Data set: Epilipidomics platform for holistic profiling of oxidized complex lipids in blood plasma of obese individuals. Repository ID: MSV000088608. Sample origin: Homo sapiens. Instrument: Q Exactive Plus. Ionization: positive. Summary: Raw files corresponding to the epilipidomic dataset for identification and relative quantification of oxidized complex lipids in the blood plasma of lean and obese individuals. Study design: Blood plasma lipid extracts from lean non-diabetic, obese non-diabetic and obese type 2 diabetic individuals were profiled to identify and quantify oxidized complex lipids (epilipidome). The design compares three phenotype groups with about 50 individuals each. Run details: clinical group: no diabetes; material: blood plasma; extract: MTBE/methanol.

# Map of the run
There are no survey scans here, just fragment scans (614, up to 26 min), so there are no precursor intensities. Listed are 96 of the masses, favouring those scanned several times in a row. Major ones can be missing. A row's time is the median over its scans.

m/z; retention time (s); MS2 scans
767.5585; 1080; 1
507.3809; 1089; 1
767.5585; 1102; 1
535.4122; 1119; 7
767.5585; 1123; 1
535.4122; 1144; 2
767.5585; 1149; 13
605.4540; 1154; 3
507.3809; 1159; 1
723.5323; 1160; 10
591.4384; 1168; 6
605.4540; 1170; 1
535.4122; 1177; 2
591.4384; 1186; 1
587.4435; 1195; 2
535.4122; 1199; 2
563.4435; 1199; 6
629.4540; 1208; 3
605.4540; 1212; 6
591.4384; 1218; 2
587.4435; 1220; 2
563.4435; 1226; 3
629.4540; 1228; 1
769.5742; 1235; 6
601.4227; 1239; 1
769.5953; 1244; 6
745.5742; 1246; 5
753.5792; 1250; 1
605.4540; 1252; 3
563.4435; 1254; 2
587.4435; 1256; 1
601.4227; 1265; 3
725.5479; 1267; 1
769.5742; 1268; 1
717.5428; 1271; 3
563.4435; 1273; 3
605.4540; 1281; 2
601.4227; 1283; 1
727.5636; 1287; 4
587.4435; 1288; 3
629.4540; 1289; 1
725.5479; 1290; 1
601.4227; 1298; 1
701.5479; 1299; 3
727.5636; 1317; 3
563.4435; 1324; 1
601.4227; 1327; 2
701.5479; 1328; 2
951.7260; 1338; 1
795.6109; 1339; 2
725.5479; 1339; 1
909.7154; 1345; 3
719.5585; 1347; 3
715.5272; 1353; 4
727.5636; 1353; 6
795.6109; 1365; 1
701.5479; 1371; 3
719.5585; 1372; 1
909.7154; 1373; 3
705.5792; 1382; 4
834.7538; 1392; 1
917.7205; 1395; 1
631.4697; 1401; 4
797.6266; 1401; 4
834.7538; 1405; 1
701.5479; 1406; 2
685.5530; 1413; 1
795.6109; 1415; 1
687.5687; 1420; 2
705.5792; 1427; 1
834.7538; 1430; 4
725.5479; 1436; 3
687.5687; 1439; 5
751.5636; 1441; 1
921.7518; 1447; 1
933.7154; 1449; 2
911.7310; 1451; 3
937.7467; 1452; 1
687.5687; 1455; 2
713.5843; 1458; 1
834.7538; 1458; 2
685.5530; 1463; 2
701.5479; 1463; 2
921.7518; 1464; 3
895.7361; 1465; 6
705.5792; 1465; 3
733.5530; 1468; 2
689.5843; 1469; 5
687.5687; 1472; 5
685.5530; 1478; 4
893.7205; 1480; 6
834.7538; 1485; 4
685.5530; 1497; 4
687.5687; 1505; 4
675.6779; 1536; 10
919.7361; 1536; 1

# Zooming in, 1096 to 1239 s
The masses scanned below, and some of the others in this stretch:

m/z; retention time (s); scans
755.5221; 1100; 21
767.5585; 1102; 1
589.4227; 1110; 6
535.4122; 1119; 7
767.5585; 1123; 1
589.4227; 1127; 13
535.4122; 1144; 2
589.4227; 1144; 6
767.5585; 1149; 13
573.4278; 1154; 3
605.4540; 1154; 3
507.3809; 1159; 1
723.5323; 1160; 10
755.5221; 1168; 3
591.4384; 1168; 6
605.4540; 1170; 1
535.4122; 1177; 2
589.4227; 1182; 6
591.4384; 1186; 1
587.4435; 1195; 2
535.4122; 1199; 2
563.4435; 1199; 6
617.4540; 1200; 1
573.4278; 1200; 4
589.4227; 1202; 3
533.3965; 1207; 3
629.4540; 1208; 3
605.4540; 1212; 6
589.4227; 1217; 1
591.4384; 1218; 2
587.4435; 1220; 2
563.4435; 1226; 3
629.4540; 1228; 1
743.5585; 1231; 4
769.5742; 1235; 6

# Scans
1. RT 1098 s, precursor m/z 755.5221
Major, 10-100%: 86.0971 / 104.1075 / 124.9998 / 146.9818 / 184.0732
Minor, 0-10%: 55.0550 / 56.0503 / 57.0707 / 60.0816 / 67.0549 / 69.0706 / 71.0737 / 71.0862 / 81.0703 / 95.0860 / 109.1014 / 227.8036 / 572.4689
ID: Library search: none. Formula: undetermined. Fragments with one fitting formula: 104.1075 C5H14NO+, 95.0860 C7H11+, 86.0971 C5H12N+, 81.0703 C6H9+, 67.0549 C5H7+.

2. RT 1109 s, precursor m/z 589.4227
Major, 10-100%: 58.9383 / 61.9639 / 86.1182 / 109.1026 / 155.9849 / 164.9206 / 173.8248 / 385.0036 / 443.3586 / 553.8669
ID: Tentative composition C32H62O7P+. A better scan would help confirm this.

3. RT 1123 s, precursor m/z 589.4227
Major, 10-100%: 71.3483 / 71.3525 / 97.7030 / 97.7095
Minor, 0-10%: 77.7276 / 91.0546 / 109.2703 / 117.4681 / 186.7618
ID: Tentative composition C32H62O7P+. A better scan would help confirm this. Much of the strong signal is not assigned to this ion.

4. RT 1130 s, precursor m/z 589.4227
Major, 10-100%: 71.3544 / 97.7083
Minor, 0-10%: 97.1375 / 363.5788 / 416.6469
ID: Tentative composition C32H62O7P+. A better scan would help confirm this. Much of the strong signal is not assigned to this ion.

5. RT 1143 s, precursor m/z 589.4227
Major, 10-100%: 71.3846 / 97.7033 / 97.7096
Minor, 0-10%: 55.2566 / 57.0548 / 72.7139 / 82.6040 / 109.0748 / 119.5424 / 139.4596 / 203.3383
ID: Tentative composition C32H62O7P+. A better scan would help confirm this. Much of the strong signal is not assigned to this ion.

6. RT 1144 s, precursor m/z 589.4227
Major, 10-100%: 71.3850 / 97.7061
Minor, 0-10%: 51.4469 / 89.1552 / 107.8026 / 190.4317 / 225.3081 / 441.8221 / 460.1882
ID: Tentative composition C32H62O7P+. A better scan would help confirm this. Much of the strong signal is not assigned to this ion.

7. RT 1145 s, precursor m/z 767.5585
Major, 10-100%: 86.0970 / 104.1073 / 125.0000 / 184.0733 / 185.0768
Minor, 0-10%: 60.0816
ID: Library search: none. Formula: undetermined. Fragments with one fitting formula: 104.1073 C5H14NO+, 86.0970 C5H12N+.

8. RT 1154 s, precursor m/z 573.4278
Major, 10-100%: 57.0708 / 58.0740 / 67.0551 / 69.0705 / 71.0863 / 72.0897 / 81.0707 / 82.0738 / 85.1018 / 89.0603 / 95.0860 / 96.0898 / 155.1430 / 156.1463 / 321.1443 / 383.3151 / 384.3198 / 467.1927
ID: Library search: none. Formula: undetermined. Fragments with one fitting formula: 95.0860 C7H11+, 89.0603 C4H9O2+, 85.1018 C6H13+, 81.0707 C6H9+, 69.0705 C5H9+.

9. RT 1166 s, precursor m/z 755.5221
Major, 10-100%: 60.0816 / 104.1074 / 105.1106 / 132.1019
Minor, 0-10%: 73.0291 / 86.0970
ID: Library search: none. Formula: undetermined. Fragments with one fitting formula: 104.1074 C5H14NO+, 86.0970 C5H12N+, 73.0291 C3H5O2+.

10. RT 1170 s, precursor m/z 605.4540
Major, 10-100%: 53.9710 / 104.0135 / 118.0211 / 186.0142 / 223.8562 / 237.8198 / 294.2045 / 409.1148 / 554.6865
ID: Tentative composition C33H66O7P+. A better scan would help confirm this. Much of the strong signal is not assigned to this ion.

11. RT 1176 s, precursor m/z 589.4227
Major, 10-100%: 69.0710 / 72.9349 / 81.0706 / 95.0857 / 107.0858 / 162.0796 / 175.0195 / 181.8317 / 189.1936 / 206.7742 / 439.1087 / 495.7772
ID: Tentative composition C32H62O7P+. A better scan would help confirm this.

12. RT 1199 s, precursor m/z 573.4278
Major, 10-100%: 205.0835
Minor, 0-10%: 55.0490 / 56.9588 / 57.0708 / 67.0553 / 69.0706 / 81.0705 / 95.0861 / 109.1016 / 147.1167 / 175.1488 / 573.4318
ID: Tentative composition C37H58NaO3+. (p = 0.67). Likely class: Steroids and steroid derivatives.
Peak assignments: m/z 573.4318 C37H58NaO3+ precursor; m/z 205.0835 C10H14NaO3+; m/z 175.1488 C13H19+; m/z 147.1167 C11H15+; m/z 109.1016 C8H13+; m/z 95.0861 C7H11+; m/z 81.0705 C6H9+; m/z 69.0706 C5H9+; m/z 67.0553 C5H7+; m/z 57.0708 C4H9+

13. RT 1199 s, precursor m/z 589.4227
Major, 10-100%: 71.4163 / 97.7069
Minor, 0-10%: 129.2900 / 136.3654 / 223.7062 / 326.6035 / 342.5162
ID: Tentative composition C32H62O7P+. A better scan would help confirm this. Much of the strong signal is not assigned to this ion.

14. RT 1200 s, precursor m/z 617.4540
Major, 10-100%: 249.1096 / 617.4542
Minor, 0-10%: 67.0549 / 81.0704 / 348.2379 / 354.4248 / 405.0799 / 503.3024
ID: Tentative composition C34H66O7P+. A better scan would help confirm this. Much of the strong signal is not assigned to this ion.

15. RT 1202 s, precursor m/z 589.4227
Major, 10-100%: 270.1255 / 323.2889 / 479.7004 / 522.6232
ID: Tentative composition C32H62O7P+. A better scan would help confirm this.

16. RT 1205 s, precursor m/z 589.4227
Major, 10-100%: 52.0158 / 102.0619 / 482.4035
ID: Tentative composition C32H62O7P+. A better scan would help confirm this.

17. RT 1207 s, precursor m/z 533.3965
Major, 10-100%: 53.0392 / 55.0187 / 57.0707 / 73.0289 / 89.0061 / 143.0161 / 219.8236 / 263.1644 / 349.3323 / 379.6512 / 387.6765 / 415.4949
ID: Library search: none. Formula: undetermined. Fragments with one fitting formula: 73.0289 C3H5O2+, 53.0392 C4H5+.

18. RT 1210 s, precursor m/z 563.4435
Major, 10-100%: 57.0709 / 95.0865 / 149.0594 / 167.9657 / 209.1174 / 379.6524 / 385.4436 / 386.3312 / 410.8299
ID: Likely formula C36H60O3 ([M+Na]+, ion C36H60NaO3+). A better scan would help confirm this. (p = 0.73).
Peak assignments: m/z 209.1174 C12H17O3+; m/z 149.0594 C9H9O2+; m/z 95.0865 C7H11+; m/z 57.0709 C4H9+
Candidates for C36H60O3 [M+Na]+, with the chance of each: CC(=O)CCCCCCC(=O)OC1CCC2(C)C(=CCC3C2CCC2(C)C(C(C)CCCC(C)C)CCC32)C1 (0.12); CC(C)CCCC(C)C1CCC2C3CC=C4CC(OC(=O)CCCCCCCC=O)CCC4(C)C3CCC12C (0.11); not listed (0.77)

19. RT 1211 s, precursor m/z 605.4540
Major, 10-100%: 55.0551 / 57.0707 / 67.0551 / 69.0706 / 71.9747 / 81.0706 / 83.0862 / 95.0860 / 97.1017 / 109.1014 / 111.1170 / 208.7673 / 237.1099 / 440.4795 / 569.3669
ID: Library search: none. Formula: undetermined. Fragments with one fitting formula: 111.1170 C8H15+, 109.1014 C8H13+, 97.1017 C7H13+, 95.0860 C7H11+, 83.0862 C6H11+, 81.0706 C6H9+, 69.0706 C5H9+.

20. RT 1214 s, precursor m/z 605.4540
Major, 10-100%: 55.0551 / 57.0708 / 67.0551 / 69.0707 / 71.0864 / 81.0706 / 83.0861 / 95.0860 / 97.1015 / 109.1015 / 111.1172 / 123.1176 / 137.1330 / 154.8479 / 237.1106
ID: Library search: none. Formula: undetermined. Fragments with one fitting formula: 137.1330 C10H17+, 123.1176 C9H15+, 111.1172 C8H15+, 109.1015 C8H13+, 97.1015 C7H13+, 95.0860 C7H11+, 83.0861 C6H11+, 81.0706 C6H9+.

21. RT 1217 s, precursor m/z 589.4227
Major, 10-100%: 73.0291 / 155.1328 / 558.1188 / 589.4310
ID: Tentative composition C32H62O7P+. A better scan would help confirm this.

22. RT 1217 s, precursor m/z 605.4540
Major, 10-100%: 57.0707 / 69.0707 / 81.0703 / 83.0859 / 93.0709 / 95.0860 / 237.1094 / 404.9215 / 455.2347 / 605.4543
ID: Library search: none. Formula: undetermined. Fragments with one fitting formula: 95.0860 C7H11+, 83.0859 C6H11+, 81.0703 C6H9+.

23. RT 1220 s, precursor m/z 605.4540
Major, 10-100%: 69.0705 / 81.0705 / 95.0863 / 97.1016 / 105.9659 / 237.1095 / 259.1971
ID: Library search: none. Formula: undetermined. Fragments with one fitting formula: 97.1016 C7H13+, 95.0863 C7H11+, 81.0705 C6H9+, 69.0705 C5H9+.

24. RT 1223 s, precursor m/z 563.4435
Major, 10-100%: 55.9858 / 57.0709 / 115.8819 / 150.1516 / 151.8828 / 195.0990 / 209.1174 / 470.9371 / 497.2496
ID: Tentative composition C36H60NaO3+. A better scan would help confirm this.

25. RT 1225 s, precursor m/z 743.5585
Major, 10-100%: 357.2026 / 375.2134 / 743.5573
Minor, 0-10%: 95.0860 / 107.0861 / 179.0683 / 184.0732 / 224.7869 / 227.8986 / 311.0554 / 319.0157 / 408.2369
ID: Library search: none. Formula: undetermined. Fragments with one fitting formula: 107.0861 C8H11+, 95.0860 C7H11+.

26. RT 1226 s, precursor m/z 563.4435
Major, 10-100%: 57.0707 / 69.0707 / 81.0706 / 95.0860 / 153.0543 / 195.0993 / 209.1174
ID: Likely formula C36H60O3 ([M+Na]+, ion C36H60NaO3+). A better scan would help confirm this. (p = 0.74).
Peak assignments: m/z 209.1174 C12H17O3+; m/z 195.0993 C9H16NaO3+; m/z 153.0543 C8H9O3+; m/z 95.0860 C7H11+; m/z 81.0706 C6H9+; m/z 69.0707 C5H9+; m/z 57.0707 C4H9+
Candidates for C36H60O3 [M+Na]+, with the chance of each: CC(=O)CCCCCCC(=O)OC1CCC2(C)C(=CCC3C2CCC2(C)C(C(C)CCCC(C)C)CCC32)C1 (0.12); CC(C)CCCC(C)C1CCC2C3CC=C4CC(OC(=O)CCCCCCCC=O)CCC4(C)C3CCC12C (0.11); not listed (0.77)

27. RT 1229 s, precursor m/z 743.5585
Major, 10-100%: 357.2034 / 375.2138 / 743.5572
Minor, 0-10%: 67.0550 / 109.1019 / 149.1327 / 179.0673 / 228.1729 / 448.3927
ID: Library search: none. Formula: undetermined. Fragments with one fitting formula: 149.1327 C11H17+, 109.1019 C8H13+.

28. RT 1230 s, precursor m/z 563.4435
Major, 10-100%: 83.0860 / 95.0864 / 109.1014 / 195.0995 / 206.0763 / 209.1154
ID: Likely formula C36H60O3 ([M+Na]+, ion C36H60NaO3+). (p = 0.74). Likely class: Steroids and steroid derivatives. A better scan would help confirm this.
Peak assignments: m/z 209.1154 C10H18NaO3+; m/z 195.0995 C9H16NaO3+; m/z 109.1014 C8H13+; m/z 95.0864 C7H11+; m/z 83.0860 C6H11+
Candidates for C36H60O3 [M+Na]+, with the chance of each: CC(=O)CCCCCCC(=O)OC1CCC2(C)C(=CCC3C2CCC2(C)C(C(C)CCCC(C)C)CCC32)C1 (0.12); CC(C)CCCC(C)C1CCC2C3CC=C4CC(OC(=O)CCCCCCCC=O)CCC4(C)C3CCC12C (0.11); not listed (0.77)

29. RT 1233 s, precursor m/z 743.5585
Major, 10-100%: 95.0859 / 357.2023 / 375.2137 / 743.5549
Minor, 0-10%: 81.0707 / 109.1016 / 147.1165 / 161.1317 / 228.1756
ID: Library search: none. Formula: undetermined. Fragments with one fitting formula: 109.1016 C8H13+, 95.0859 C7H11+.

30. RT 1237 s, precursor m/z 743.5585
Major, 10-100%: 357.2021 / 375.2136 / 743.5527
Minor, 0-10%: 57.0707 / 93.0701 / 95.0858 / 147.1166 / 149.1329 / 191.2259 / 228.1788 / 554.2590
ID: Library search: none. Formula: undetermined. Fragments with one fitting formula: 149.1329 C11H17+, 95.0858 C7H11+.

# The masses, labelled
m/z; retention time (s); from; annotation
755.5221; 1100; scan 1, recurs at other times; unlabelled (perhaps background, or a peak's tail)
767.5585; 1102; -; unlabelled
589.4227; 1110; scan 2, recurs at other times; tentatively C32H62O7P+ (perhaps background, or a peak's tail)
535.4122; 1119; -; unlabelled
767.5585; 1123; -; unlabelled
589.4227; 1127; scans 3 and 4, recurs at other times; tentatively C32H62O7P+ (the spectrum may be mixed) (perhaps background, or a peak's tail)
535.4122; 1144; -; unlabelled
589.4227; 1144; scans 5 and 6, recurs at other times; tentatively C32H62O7P+ (the spectrum may be mixed) (perhaps background, or a peak's tail)
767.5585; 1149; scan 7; unlabelled
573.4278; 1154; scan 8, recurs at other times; unlabelled (perhaps background, or a peak's tail)
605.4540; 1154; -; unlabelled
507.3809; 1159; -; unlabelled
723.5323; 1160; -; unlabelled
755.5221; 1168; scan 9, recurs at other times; unlabelled (perhaps background, or a peak's tail)
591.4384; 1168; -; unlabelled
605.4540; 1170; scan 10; tentatively C33H66O7P+ (the spectrum may be mixed)
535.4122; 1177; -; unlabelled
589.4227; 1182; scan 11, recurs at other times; tentatively C32H62O7P+ (perhaps background, or a peak's tail)
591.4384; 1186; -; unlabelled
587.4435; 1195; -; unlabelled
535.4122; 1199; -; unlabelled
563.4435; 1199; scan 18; probably C36H60O3 [M+Na]+
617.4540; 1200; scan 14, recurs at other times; tentatively C34H66O7P+ (the spectrum may be mixed) (perhaps background, or a peak's tail)
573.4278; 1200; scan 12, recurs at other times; tentatively C37H58NaO3+ (perhaps background, or a peak's tail)
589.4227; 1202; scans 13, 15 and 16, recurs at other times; tentatively C32H62O7P+ (the spectrum may be mixed) (perhaps background, or a peak's tail)
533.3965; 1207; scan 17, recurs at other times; unlabelled (perhaps background, or a peak's tail)
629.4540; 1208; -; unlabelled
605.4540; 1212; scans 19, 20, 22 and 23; unlabelled
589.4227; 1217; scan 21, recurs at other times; tentatively C32H62O7P+ (perhaps background, or a peak's tail)
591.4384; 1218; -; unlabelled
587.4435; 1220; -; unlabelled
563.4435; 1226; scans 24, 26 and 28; probably C36H60O3 [M+Na]+
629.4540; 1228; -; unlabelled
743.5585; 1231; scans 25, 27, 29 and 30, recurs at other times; unlabelled (perhaps background, or a peak's tail)
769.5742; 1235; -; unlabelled